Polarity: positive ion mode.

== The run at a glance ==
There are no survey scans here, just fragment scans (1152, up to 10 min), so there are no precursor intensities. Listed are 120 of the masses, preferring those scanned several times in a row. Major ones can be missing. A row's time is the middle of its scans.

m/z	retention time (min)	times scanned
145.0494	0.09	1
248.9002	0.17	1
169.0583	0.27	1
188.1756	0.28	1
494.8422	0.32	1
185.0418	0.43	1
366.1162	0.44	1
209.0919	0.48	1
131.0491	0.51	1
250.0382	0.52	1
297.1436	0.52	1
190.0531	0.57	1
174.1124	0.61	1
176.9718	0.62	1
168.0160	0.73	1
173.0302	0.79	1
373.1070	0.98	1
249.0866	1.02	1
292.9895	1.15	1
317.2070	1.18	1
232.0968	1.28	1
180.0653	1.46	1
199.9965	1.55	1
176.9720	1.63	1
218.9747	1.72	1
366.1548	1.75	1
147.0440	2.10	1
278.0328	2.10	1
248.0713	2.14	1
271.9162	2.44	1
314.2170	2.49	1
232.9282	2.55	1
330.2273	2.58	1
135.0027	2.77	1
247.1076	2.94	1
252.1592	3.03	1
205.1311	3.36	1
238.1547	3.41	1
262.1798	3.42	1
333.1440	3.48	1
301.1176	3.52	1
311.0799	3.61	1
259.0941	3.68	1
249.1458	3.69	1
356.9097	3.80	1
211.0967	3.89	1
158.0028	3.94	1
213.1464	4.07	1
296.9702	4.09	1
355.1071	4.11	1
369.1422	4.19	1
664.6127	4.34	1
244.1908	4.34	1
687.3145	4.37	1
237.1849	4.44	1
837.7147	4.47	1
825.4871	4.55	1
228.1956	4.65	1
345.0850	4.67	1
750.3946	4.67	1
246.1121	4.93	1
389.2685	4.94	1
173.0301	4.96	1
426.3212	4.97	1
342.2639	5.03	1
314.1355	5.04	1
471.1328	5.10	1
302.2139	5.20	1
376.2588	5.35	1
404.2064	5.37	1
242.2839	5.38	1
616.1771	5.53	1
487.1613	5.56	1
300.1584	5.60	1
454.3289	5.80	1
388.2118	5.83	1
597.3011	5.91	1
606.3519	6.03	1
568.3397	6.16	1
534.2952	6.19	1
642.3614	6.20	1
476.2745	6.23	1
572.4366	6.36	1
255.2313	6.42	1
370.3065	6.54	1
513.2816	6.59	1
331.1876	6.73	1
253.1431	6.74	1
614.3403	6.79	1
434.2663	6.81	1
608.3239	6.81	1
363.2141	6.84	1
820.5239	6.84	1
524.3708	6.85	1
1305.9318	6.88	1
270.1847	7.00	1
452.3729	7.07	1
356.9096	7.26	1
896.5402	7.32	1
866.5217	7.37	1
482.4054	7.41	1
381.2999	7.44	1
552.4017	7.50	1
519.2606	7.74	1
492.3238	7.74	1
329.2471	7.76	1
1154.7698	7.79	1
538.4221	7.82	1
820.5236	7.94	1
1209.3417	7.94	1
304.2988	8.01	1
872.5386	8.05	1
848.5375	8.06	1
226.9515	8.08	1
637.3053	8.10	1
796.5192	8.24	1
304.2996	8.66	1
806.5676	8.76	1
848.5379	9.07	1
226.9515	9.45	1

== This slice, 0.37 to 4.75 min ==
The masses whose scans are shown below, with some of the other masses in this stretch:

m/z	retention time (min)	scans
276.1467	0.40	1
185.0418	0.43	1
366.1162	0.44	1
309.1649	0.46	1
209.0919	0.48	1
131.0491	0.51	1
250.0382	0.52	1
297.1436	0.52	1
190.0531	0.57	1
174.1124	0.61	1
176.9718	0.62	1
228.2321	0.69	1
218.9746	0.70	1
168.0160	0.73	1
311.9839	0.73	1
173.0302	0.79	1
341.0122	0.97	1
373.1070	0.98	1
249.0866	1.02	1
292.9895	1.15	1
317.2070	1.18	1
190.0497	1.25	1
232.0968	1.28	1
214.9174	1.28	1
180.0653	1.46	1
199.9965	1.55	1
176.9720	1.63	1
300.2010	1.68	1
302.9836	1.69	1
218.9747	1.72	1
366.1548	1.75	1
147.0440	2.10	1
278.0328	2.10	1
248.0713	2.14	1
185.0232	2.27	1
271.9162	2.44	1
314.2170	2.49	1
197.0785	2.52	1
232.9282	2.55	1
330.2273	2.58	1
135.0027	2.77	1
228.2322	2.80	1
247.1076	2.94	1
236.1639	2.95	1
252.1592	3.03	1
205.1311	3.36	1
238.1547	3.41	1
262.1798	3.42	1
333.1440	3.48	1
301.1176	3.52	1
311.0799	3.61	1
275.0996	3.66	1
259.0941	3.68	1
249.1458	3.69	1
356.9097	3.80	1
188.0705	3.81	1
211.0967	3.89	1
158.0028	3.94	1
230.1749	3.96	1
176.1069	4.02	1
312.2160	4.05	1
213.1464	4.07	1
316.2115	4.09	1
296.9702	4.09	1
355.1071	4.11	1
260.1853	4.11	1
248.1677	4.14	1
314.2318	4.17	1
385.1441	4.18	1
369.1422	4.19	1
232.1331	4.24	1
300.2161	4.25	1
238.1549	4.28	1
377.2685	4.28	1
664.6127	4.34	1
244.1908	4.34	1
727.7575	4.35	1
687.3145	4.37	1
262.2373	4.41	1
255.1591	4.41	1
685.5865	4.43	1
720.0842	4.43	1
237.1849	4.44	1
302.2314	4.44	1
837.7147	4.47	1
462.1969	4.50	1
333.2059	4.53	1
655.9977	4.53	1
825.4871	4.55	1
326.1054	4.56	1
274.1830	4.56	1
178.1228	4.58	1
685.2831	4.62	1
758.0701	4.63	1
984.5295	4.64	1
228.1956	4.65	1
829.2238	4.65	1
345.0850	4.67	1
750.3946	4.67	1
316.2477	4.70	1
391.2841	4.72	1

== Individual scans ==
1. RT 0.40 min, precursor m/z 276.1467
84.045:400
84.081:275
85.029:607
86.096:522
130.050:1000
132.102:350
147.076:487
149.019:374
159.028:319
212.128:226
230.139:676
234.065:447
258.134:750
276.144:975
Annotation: Small ions: 132.102 C6H14NO2+, 86.096 C5H12N+, 85.029 C4H5O2+, 84.081 C5H10N+, 84.045 C4H6NO+. Possible markers: 86.096 (leucine or isoleucine immonium), 84.081 (lysine or pipecolate immonium), 84.045 (glutamate or glutamine fragment).

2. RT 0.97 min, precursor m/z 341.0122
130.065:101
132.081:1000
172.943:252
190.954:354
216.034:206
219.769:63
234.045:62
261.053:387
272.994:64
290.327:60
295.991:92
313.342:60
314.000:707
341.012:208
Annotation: Small ions: 132.081 C9H10N+, 130.065 C9H8N+.

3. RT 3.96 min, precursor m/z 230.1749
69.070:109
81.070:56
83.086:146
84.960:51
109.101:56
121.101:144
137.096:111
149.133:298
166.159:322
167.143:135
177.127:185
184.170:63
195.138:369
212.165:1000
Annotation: Likely formula C12H23NO3 ([M+H]+, ion C12H24NO3+). Class: Fatty Acyls.
Peak formulas, by exact mass:
  69.070 C5H9+ (loss of C7H15NO3)
  81.070 C6H9+ (loss of C6H15NO3)
  83.086 C6H11+ (loss of C6H13NO3)
  109.101 C8H13+ (loss of C4H11NO3)
  121.101 C9H13+
  137.096 C9H13O+
  149.133 C11H17+
  166.159 C11H20N+ (loss of CH2O2 + H2O)
  167.143 C11H19O+ (loss of CH5NO2)
  177.127 C12H17O+ (loss of 2 H2O + NH3)
  184.170 C11H22NO+ (loss of CH2O2)
  195.138 C12H19O2+ (loss of H2O + NH3)
  212.165 C12H22NO2+ (loss of H2O)
Candidates for C12H23NO3 [M+H]+, with the chance of each:
  12-amino-12-oxododecanoic acid, NC(=O)CCCCCCCCCCC(=O)O (in silico), p=21%
  not listed, p=79%

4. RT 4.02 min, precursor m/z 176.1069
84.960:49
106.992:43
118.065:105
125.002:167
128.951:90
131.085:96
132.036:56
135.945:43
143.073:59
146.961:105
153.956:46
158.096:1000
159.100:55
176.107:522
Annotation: The ion is C11H14NO+.
Peak formulas, by exact mass:
  118.065 C8H8N+ (loss of C3H6O)
  131.085 C10H11+ (loss of CH3NO)
  158.096 C11H12N+ (loss of H2O)
  176.107 precursor

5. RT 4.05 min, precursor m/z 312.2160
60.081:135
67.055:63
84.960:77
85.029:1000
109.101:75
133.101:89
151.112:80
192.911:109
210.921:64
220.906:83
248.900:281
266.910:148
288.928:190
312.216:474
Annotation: [M+H]+ of CAR 10:2, C17H29NO4 (rule-based lipid annotation).
Peak formulas, by exact mass:
  60.081 C3H10N+
  67.055 C5H7+
  85.029 C4H5O2+
  109.101 C8H13+
  133.101 C10H13+ (loss of C7H17NO4)
  151.112 C10H15O+ (loss of C7H15NO3)
  312.216 precursor

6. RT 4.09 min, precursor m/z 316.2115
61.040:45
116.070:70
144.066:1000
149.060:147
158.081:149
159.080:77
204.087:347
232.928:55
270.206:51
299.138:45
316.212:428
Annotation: Likely formula C16H29NO5 ([M+H]+, ion C16H30NO5+). Class: Carboxylic acids and derivatives.
Peak formulas, by exact mass:
  116.070 C5H10NO2+
  144.066 C6H10NO3+ (loss of C10H20O2)
  149.060 C9H9O2+
  158.081 C7H12NO3+ (loss of C9H18O2)
  159.080 C11H11O+
  204.087 C8H14NO5+ (loss of C8H16)
  270.206 C15H28NO3+ (loss of CH2O2)
  316.212 precursor

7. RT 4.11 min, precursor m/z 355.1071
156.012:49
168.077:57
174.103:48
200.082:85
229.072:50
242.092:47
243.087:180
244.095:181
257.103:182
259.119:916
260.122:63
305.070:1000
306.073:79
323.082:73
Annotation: Likely formula C14H18N4O5S ([M+H]+, ion C14H19N4O5S+).
Peak formulas, by exact mass:
  156.012 C6H6NO2S+ (loss of C8H13N3O3)
  168.077 C7H10N3O2+ (loss of C7H9NO3S)
  174.103 C10H12N3+ (loss of C4H7NO5S)
  200.082 C11H10N3O+ (loss of C3H9NO4S)
  229.072 C11H9N4O2+
  242.092 C13H12N3O2+
  243.087 C12H11N4O2+
  244.095 C12H12N4O2+•
  257.103 C13H13N4O2+
  259.119 C13H15N4O2+ (loss of CH4O3S)
  305.070 C13H13N4O3S+
  323.082 C13H15N4O4S+ (loss of CH4O)

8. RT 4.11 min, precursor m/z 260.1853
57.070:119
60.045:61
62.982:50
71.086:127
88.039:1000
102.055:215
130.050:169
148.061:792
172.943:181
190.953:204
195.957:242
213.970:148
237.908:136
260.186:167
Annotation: The ion is C13H26NO4+. Class: Carboxylic acids and derivatives.
Peak formulas, by exact mass:
  57.070 C4H9+
  60.045 C2H6NO+
  71.086 C5H11+ (loss of C8H15NO4)
  88.039 C3H6NO2+ (loss of C10H20O2)
  102.055 C4H8NO2+ (loss of C9H18O2)
  130.050 C5H8NO3+ (loss of C8H18O)
  148.061 C5H10NO4+ (loss of C8H16)
  260.186 precursor

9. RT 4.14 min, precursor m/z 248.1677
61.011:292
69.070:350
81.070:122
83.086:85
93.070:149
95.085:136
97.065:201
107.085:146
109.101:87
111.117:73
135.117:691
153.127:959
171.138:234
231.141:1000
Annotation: The ion is C12H26NO2S+.
Peak formulas, by exact mass:
  61.011 C2H5S+ (loss of C10H21NO2)
  69.070 C5H9+ (loss of C7H17NO2S)
  81.070 C6H9+
  83.086 C6H11+ (loss of C6H15NO2S)
  93.070 C7H9+
  95.085 C7H11+
  97.065 C6H9O+
  107.085 C8H11+
  109.101 C8H13+
  111.117 C8H15+ (loss of C4H11NO2S)
  135.117 C10H15+
  153.127 C10H17O+
  171.138 C10H19O2+ (loss of C2H7NS)
  231.141 C12H23O2S+ (loss of NH3)

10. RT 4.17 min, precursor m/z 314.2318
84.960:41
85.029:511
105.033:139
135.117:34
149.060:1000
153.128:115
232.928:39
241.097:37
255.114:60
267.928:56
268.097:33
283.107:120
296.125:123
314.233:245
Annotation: Lipid: CAR 10:1 (C17H31NO4, [M+H]+).
Peak formulas, by exact mass:
  85.029 C4H5O2+
  105.033 C7H5O+
  149.060 C9H9O2+
  153.128 C10H17O+ (loss of C7H15NO3)
  314.233 precursor

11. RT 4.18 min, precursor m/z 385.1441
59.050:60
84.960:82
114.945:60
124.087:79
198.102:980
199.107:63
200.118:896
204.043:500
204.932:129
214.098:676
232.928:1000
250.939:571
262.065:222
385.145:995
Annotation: Likely formula C18H20N6O2S ([M+H]+, ion C18H21N6O2S+). Class: Benzene and substituted derivatives.
Peak formulas, by exact mass:
  59.050 C3H7O+
  124.087 C6H10N3+
  200.118 C12H14N3+ (loss of C6H7N3O2S)
  214.098 C12H12N3O+ (loss of C6H9N3OS)
  262.065 C12H12N3O2S+ (loss of C6H9N3)
  385.145 precursor
Candidates for C18H20N6O2S [M+H]+, with the chance of each:
  Cc1cc(C)nc(Nc2ccc(S(=O)(=O)Nc3nc(C)cc(C)n3)cc2)n1 (in silico), p=23%
  not listed, p=77%

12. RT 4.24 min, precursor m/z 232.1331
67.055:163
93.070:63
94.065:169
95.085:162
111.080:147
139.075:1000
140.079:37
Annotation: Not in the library, but it fragments like Methfuroxam (Cc1oc(C)c(C(=O)Nc2ccccc2)c1C) offset by +2.0157 = +H2. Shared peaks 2, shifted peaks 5. Ion C14H18NO2+, neutral C14H17NO2. Reads as two more hydrogens (a reduced form). The scaffold is a hypothesis.
Peak formulas, by exact mass:
  67.055 C5H7+ (loss of C9H11NO2)
  93.070 C7H9+ (loss of C7H9NO2)
  94.065 C6H8N+ (loss of C8H10O2)
  95.085 C7H11+ (loss of C7H7NO2)
  111.080 C7H11O+ (loss of C7H7NO)
  139.075 C8H11O2+ (loss of C6H7N)

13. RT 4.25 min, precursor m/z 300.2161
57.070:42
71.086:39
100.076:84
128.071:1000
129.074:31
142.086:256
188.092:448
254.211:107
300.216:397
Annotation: Likely formula C16H29NO4 ([M+H]+, ion C16H30NO4+). Class: Carboxylic acids and derivatives.
Peak formulas, by exact mass:
  57.070 C4H9+
  100.076 C5H10NO+
  128.071 C6H10NO2+ (loss of C10H20O2)
  142.086 C7H12NO2+ (loss of C9H18O2)
  188.092 C8H14NO4+ (loss of C8H16)
  254.211 C15H28NO2+ (loss of CH2O2)
  300.216 precursor
Candidates for C16H29NO4 [M+H]+, with the chance of each:
  4-(2-ethylhexoxy)-4-oxo-2-pyrrolidin-1-ylbutanoic acid, CCCCC(CC)COC(=O)CC(C(=O)O)N1CCCC1, p=22%
  CCCCC(CC)COC(=O)CCN1CCCC1C(=O)O (in silico), p=8%
  not listed, p=70%

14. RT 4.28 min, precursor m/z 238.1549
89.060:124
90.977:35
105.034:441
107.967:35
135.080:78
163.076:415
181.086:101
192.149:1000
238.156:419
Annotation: Likely formula C12H19N3O2 ([M+H]+, ion C12H20N3O2+). Class: Carboxylic acids and derivatives.
Peak formulas, by exact mass:
  105.034 C7H5O+ (loss of C5H15N3O)
  135.080 C9H11O+ (loss of C3H9N3O)
  163.076 C10H11O2+ (loss of C2H9N3)
  192.149 C11H18N3+ (loss of CH2O2)
  238.156 precursor

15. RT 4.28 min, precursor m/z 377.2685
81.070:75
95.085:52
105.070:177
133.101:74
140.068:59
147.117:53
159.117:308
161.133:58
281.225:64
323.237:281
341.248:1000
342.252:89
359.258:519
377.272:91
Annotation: The ion is C23H37O4+. Class: Steroids and steroid derivatives.
Peak formulas, by exact mass:
  81.070 C6H9+
  95.085 C7H11+
  105.070 C8H9+
  133.101 C10H13+
  147.117 C11H15+
  159.117 C12H15+
  161.133 C12H17+
  281.225 C21H29+
  323.237 C23H31O+ (loss of 3 H2O)
  341.248 C23H33O2+ (loss of 2 H2O)
  359.258 C23H35O3+ (loss of H2O)
  377.272 precursor

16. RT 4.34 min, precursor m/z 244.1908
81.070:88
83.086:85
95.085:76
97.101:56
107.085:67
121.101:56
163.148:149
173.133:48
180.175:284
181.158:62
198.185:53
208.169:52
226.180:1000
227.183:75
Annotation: Likely formula C13H25NO3 ([M+H]+, ion C13H26NO3+). Class: Fatty Acyls.
Peak formulas, by exact mass:
  81.070 C6H9+ (loss of C7H17NO3)
  83.086 C6H11+ (loss of C7H15NO3)
  95.085 C7H11+ (loss of C6H15NO3)
  97.101 C7H13+ (loss of C6H13NO3)
  107.085 C8H11+
  121.101 C9H13+
  163.148 C12H19+
  173.133 C13H17+
  180.175 C12H22N+ (loss of CH2O2 + H2O)
  181.158 C12H21O+ (loss of CH5NO2)
  198.185 C12H24NO+ (loss of CH2O2)
  208.169 C13H22NO+ (loss of 2 H2O)
  226.180 C13H24NO2+ (loss of H2O)
Candidates for C13H25NO3 [M+H]+, with the chance of each:
  13-amino-13-oxotridecanoic acid, NC(=O)CCCCCCCCCCCC(=O)O (in silico), p=21%
  not listed, p=79%

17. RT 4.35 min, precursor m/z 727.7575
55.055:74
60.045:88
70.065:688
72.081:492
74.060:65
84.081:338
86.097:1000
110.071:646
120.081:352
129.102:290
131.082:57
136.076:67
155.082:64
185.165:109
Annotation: Small ions: 155.082 C7H11N2O2+, 136.076 C8H10NO+, 131.082 C5H11N2O2+, 129.102 C6H13N2O+, 120.081 C8H10N+, 110.071 C5H8N3+, 86.097 C5H12N+, 84.081 C5H10N+, 74.060 C3H8NO+, 72.081 C4H10N+, 70.065 C4H8N+, 60.045 C2H6NO+, 55.055 C4H7+. Possible markers: 120.081 (phenylalanine immonium), 110.071 (histidine immonium), 86.097 (leucine or isoleucine immonium).

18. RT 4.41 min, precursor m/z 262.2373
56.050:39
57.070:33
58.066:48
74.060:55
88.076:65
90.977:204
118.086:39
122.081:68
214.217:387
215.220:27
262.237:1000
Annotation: The ion is C14H32NO3+. Class: Organonitrogen compounds.
Peak formulas, by exact mass:
  56.050 C3H6N+
  57.070 C4H9+
  58.066 C3H8N+
  74.060 C3H8NO+ (loss of C11H24O2)
  88.076 C4H10NO+ (loss of C10H22O2)
  118.086 C5H12NO2+ (loss of C9H20O)
  122.081 C4H12NO3+ (loss of C10H20)
  214.217 C13H28NO+ (loss of CH4O2)
  262.237 precursor
Candidates for C14H32NO3 [M]+, with the chance of each:
  CCCCCCCCCC[N+](O)(CCO)CCO (in silico), p=15%
  not listed, p=85%

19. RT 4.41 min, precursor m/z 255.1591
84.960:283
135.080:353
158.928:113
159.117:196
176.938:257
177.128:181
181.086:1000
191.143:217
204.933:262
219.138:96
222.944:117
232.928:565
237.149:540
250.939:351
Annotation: Likely formula C14H22O4 ([M+H]+, ion C14H23O4+).
Peak formulas, by exact mass:
  135.080 C9H11O+ (loss of C5H12O3)
  159.117 C12H15+
  177.128 C12H17O+ (loss of C2H6O3)
  181.086 C10H13O3+ (loss of C4H10O)
  191.143 C13H19O+ (loss of CH2O2 + H2O)
  219.138 C14H19O2+ (loss of 2 H2O)
  237.149 C14H21O3+ (loss of H2O)

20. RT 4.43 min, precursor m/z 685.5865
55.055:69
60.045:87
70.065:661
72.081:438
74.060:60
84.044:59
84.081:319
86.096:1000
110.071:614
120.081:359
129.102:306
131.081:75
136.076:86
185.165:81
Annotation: Small ions: 136.076 C8H10NO+, 131.081 C5H11N2O2+, 129.102 C6H13N2O+, 120.081 C8H10N+, 110.071 C5H8N3+, 86.096 C5H12N+, 84.081 C5H10N+, 84.044 C4H6NO+, 74.060 C3H8NO+, 72.081 C4H10N+, 70.065 C4H8N+, 60.045 C2H6NO+, 55.055 C4H7+. Possible markers: 120.081 (phenylalanine immonium), 110.071 (histidine immonium), 86.096 (leucine or isoleucine immonium).

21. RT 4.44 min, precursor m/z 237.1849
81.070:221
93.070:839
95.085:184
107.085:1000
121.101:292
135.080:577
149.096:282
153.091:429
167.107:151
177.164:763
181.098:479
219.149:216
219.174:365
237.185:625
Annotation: The ion is C15H25O2+.
Peak formulas, by exact mass:
  81.070 C6H9+ (loss of C9H16O2)
  93.070 C7H9+ (loss of C8H16O2)
  95.085 C7H11+ (loss of C8H14O2)
  107.085 C8H11+ (loss of C7H14O2)
  121.101 C9H13+ (loss of C6H12O2)
  135.080 C9H11O+ (loss of C6H14O)
  149.096 C10H13O+ (loss of C5H12O)
  153.091 C9H13O2+ (loss of C6H12)
  167.107 C10H15O2+ (loss of C5H10)
  177.164 C13H21+ (loss of C2H4O2)
  219.174 C15H23O+ (loss of H2O)
  237.185 precursor

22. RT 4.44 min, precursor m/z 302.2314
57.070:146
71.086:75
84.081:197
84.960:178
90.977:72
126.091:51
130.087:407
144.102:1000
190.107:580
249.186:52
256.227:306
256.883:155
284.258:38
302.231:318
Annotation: Likely formula C16H31NO4 ([M+H]+, ion C16H32NO4+). Class: Carboxylic acids and derivatives.
Peak formulas, by exact mass:
  57.070 C4H9+
  71.086 C5H11+
  84.081 C5H10N+
  126.091 C7H12NO+ (loss of C9H20O3)
  130.087 C6H12NO2+ (loss of C10H20O2)
  144.102 C7H14NO2+ (loss of C9H18O2)
  190.107 C8H16NO4+ (loss of C8H16)
  249.186 C16H25O2+ (loss of 2 H2O + NH3)
  256.227 C15H30NO2+ (loss of CH2O2)
  302.231 precursor

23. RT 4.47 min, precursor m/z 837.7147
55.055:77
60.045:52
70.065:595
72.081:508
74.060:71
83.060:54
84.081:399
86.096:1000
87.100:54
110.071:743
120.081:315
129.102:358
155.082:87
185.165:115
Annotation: Small ions: 155.082 C7H11N2O2+, 129.102 C6H13N2O+, 120.081 C8H10N+, 110.071 C5H8N3+, 86.096 C5H12N+, 84.081 C5H10N+, 83.060 C4H7N2+, 74.060 C3H8NO+, 72.081 C4H10N+, 70.065 C4H8N+, 60.045 C2H6NO+, 55.055 C4H7+. Possible markers: 120.081 (phenylalanine immonium), 110.071 (histidine immonium), 86.096 (leucine or isoleucine immonium).

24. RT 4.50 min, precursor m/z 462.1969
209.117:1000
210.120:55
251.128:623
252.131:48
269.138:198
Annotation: Likely formula C20H28O11 ([M+NH4]+, ion C20H32NO11+).
Peak formulas, by exact mass:
  209.117 C12H17O3+
  251.128 C14H19O4+
  269.138 C14H21O5+ (loss of C6H11NO6)

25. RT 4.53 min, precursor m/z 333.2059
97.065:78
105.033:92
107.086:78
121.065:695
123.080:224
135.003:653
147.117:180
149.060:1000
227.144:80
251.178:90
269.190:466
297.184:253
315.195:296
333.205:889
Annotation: Likely formula C20H28O4 ([M+H]+, ion C20H29O4+). Class: Steroids and steroid derivatives.
Peak formulas, by exact mass:
  97.065 C6H9O+
  105.033 C7H5O+
  107.086 C8H11+
  121.065 C8H9O+
  123.080 C8H11O+
  147.117 C11H15+ (loss of C9H14O4)
  149.060 C9H9O2+ (loss of C11H20O2)
  269.190 C19H25O+ (loss of CH2O2 + H2O)
  297.184 C20H25O2+ (loss of 2 H2O)
  315.195 C20H27O3+ (loss of H2O)
  333.205 precursor
Candidates for C20H28O4 [M+H]+, with the chance of each:
  11b-Hydroxyprogesterone, CC12CCC(=O)C=C1CCC1C2C(O)CC2(C)C(C(=O)O)CCC12, p=41%
  CC12CCC(=O)C=C1C(O)CC1C2CCC2(C)C(C(=O)O)CCC12, p=8%
  CC12CCC(=O)C=C1CCC1C2C(C(=O)O)CC2(C)C(O)CCC12, p=7%
  CC12CCC(=O)C=C1CCC1C3CCC(C(=O)CO)C3CC(O)C12, p=6%
  not listed, p=38%

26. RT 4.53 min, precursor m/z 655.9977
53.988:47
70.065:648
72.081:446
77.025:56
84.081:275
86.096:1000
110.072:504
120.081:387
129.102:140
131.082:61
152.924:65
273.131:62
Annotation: Small ions: 131.082 C5H11N2O2+, 129.102 C6H13N2O+, 120.081 C8H10N+, 110.072 C5H8N3+, 86.096 C5H12N+, 84.081 C5H10N+, 72.081 C4H10N+, 70.065 C4H8N+. Possible markers: 120.081 (phenylalanine immonium), 110.072 (histidine immonium), 86.096 (leucine or isoleucine immonium).

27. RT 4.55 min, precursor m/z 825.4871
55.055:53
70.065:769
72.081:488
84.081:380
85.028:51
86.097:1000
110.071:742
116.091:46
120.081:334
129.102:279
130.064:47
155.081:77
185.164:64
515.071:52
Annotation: Small ions: 129.102 C6H13N2O+, 120.081 C8H10N+, 110.071 C5H8N3+, 86.097 C5H12N+, 85.028 C4H5O2+, 84.081 C5H10N+, 72.081 C4H10N+, 70.065 C4H8N+, 55.055 C4H7+. Possible markers: 120.081 (phenylalanine immonium), 110.071 (histidine immonium), 86.097 (leucine or isoleucine immonium).

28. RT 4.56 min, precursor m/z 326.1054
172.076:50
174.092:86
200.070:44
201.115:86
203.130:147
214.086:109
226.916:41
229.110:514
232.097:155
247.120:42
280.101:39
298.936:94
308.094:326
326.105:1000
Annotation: Likely formula C15H19NO5S ([M+H]+, ion C15H20NO5S+).
Peak formulas, by exact mass:
  172.076 C11H10NO+ (loss of C4H10O4S)
  174.092 C11H12NO+ (loss of C4H8O4S)
  200.070 C12H10NO2+
  201.115 C13H15NO+•
  203.130 C13H17NO+•
  214.086 C13H12NO2+
  229.110 C14H15NO2+•
  232.097 C13H14NO3+ (loss of C2H6O2S)
  280.101 C14H18NO3S+ (loss of CH2O2)
  308.094 C15H18NO4S+ (loss of H2O)
  326.105 precursor

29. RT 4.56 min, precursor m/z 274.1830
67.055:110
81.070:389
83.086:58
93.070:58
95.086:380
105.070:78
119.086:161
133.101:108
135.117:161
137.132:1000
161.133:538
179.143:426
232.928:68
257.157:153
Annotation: The ion is C14H28NO2S+.
Peak formulas, by exact mass:
  67.055 C5H7+
  81.070 C6H9+ (loss of C8H19NO2S)
  83.086 C6H11+ (loss of C8H17NO2S)
  93.070 C7H9+
  95.086 C7H11+ (loss of C7H17NO2S)
  105.070 C8H9+
  119.086 C9H11+
  133.101 C10H13+
  135.117 C10H15+
  137.132 C10H17+ (loss of C4H11NO2S)
  161.133 C12H17+
  179.143 C12H19O+
  257.157 C14H25O2S+ (loss of NH3)

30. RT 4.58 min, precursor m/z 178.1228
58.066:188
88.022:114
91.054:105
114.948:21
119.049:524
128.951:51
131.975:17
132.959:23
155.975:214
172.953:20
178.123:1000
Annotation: The ion is C11H16NO+.
Peak formulas, by exact mass:
  58.066 C3H8N+ (loss of C8H8O)
  91.054 C7H7+ (loss of C4H9NO)
  119.049 C8H7O+ (loss of C3H9N)
  178.123 precursor
Candidates for C11H16NO [M]+, with the chance of each:
  trimethyl(phenacyl)azanium, C[N+](C)(C)CC(=O)c1ccccc1, p=23%
  (3-formylphenyl)methyl-trimethylazanium, C[N+](C)(C)Cc1cccc(C=O)c1, p=18%
  (2-formylphenyl)methyl-trimethylazanium, C[N+](C)(C)Cc1ccccc1C=O, p=17%
  (4-formylphenyl)methyl-trimethylazanium, C[N+](C)(C)Cc1ccc(C=O)cc1, p=4%
  not listed, p=38%

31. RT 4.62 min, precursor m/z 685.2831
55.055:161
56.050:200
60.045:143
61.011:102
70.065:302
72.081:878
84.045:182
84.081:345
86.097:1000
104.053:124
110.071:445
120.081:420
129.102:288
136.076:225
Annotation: Small ions: 136.076 C8H10NO+, 129.102 C6H13N2O+, 120.081 C8H10N+, 110.071 C5H8N3+, 86.097 C5H12N+, 84.081 C5H10N+, 84.045 C4H6NO+, 72.081 C4H10N+, 70.065 C4H8N+, 60.045 C2H6NO+, 56.050 C3H6N+, 55.055 C4H7+. Possible markers: 136.076 (tyrosine immonium), 120.081 (phenylalanine immonium), 110.071 (histidine immonium).

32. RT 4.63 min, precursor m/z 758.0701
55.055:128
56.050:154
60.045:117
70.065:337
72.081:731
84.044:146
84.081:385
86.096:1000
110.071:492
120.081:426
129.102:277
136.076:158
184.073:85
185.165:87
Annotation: Small ions: 136.076 C8H10NO+, 129.102 C6H13N2O+, 120.081 C8H10N+, 110.071 C5H8N3+, 86.096 C5H12N+, 84.081 C5H10N+, 84.044 C4H6NO+, 72.081 C4H10N+, 70.065 C4H8N+, 60.045 C2H6NO+, 56.050 C3H6N+, 55.055 C4H7+. Possible markers: 136.076 (tyrosine immonium), 120.081 (phenylalanine immonium), 110.071 (histidine immonium).

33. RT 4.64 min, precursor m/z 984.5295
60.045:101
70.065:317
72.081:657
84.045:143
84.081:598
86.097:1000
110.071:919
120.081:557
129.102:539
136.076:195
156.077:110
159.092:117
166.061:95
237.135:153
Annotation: Small ions: 159.092 C10H11N2+, 156.077 C6H10N3O2+, 136.076 C8H10NO+, 129.102 C6H13N2O+, 120.081 C8H10N+, 110.071 C5H8N3+, 86.097 C5H12N+, 84.081 C5H10N+, 84.045 C4H6NO+, 72.081 C4H10N+, 70.065 C4H8N+, 60.045 C2H6NO+. Possible markers: 136.076 (tyrosine immonium), 120.081 (phenylalanine immonium), 110.071 (histidine immonium).

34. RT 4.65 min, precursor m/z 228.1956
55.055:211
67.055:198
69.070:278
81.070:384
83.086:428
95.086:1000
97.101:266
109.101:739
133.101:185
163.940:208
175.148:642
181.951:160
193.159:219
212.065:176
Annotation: The ion is C13H26NO2+.
Peak formulas, by exact mass:
  55.055 C4H7+ (loss of C9H19NO2)
  67.055 C5H7+ (loss of C8H19NO2)
  69.070 C5H9+ (loss of C8H17NO2)
  81.070 C6H9+ (loss of C7H17NO2)
  83.086 C6H11+ (loss of C7H15NO2)
  95.086 C7H11+ (loss of C6H15NO2)
  97.101 C7H13+ (loss of C6H13NO2)
  109.101 C8H13+ (loss of C5H13NO2)
  133.101 C10H13+
  175.148 C13H19+ (loss of 2 H2O + NH3)
  193.159 C13H21O+ (loss of H2O + NH3)

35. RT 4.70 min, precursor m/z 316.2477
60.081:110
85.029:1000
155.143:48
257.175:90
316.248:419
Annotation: Lipid CAR 10:0 (C17H33NO4, [M+H]+), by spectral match. Belongs to acylcarnitine.
Peak formulas, by exact mass:
  60.081 C3H10N+
  85.029 C4H5O2+
  155.143 C10H19O+ (loss of C7H15NO3)
  257.175 C14H25O4+ (loss of C3H9N)
  316.248 precursor

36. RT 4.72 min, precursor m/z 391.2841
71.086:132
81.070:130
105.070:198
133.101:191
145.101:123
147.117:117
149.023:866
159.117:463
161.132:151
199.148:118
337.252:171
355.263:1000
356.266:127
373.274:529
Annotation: The ion is C24H39O4+. Class: Steroids and steroid derivatives.
Peak formulas, by exact mass:
  71.086 C5H11+
  81.070 C6H9+
  105.070 C8H9+
  133.101 C10H13+
  145.101 C11H13+
  147.117 C11H15+
  149.023 C8H5O3+
  159.117 C12H15+
  161.132 C12H17+
  199.148 C15H19+ (loss of C9H20O4)
  337.252 C24H33O+ (loss of 3 H2O)
  355.263 C24H35O2+ (loss of 2 H2O)
  373.274 C24H37O3+ (loss of H2O)

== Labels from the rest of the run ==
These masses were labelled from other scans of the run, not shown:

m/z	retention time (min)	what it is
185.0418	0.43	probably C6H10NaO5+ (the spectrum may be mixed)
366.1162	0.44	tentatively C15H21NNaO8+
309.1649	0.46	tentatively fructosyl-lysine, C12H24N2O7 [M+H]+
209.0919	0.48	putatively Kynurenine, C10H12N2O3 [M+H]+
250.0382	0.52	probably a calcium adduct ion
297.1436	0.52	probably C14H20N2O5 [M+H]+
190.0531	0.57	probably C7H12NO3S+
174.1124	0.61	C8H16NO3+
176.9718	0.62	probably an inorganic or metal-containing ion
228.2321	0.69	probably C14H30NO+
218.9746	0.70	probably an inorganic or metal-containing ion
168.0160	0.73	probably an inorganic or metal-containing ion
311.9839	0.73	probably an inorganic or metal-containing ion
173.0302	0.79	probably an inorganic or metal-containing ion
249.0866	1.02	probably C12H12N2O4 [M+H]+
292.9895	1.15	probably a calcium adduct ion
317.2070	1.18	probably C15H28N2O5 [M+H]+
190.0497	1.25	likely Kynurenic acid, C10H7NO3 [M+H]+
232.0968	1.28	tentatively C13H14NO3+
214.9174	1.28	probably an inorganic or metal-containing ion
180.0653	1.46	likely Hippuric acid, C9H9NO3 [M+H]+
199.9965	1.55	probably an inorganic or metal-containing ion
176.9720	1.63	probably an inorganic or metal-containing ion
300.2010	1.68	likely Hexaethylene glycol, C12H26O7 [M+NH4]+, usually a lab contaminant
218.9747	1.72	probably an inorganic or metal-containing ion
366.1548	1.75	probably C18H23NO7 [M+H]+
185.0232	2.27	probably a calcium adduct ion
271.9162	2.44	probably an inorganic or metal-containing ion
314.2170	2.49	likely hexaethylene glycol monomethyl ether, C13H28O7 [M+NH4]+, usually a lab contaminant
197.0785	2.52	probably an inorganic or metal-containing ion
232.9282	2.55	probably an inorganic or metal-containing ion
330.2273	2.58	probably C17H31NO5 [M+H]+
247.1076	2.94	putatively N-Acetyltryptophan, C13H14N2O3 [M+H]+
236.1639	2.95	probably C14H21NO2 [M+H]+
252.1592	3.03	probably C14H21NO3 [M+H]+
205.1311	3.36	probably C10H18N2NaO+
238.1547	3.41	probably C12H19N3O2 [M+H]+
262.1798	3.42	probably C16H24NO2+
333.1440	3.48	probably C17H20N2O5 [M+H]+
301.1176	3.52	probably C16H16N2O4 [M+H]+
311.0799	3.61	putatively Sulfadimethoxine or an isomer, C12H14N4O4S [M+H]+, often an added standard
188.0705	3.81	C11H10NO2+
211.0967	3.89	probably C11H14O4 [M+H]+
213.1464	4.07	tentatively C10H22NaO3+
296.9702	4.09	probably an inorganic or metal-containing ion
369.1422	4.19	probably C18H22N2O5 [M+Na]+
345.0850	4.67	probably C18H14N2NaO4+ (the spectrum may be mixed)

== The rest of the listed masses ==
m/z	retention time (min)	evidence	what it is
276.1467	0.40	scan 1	no label
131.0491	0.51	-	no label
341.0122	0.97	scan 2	no label
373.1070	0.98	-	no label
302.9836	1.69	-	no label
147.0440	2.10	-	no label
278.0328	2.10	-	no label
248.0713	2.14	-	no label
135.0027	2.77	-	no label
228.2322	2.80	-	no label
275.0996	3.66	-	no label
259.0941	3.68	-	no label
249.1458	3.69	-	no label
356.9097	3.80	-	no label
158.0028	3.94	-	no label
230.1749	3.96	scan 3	probably C12H23NO3 [M+H]+
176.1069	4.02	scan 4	C11H14NO+
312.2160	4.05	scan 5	CAR 10:2, C17H29NO4 [M+H]+
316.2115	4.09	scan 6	probably C16H29NO5 [M+H]+
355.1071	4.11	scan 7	probably C14H18N4O5S [M+H]+
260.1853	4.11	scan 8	C13H26NO4+
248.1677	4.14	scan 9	C12H26NO2S+
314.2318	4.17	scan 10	CAR 10:1, C17H31NO4 [M+H]+
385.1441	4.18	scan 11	probably C18H20N6O2S [M+H]+
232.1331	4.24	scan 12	C14H18NO2+
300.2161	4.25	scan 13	probably C16H29NO4 [M+H]+
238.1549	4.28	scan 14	probably C12H19N3O2 [M+H]+
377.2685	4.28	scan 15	C23H37O4+
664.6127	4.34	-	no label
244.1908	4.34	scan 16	probably C13H25NO3 [M+H]+
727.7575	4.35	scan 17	no label
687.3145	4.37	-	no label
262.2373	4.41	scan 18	C14H32NO3+
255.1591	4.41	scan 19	probably C14H22O4 [M+H]+
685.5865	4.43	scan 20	no label
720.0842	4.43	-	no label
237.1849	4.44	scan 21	C15H25O2+
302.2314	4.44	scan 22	probably C16H31NO4 [M+H]+
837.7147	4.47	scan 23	no label
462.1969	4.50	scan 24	probably C20H28O11 [M+NH4]+
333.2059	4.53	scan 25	probably C20H28O4 [M+H]+
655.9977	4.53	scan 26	no label
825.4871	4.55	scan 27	no label
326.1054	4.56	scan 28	probably C15H19NO5S [M+H]+
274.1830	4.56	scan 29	C14H28NO2S+
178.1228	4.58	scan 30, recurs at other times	C11H16NO+ (perhaps background, or a peak's tail)
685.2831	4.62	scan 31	no label
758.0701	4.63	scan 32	no label
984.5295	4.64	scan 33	no label
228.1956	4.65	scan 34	C13H26NO2+
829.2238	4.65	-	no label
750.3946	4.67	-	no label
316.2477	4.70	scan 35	putatively CAR 10:0, C17H33NO4 [M+H]+
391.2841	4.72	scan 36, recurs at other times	C24H39O4+ (perhaps background, or a peak's tail)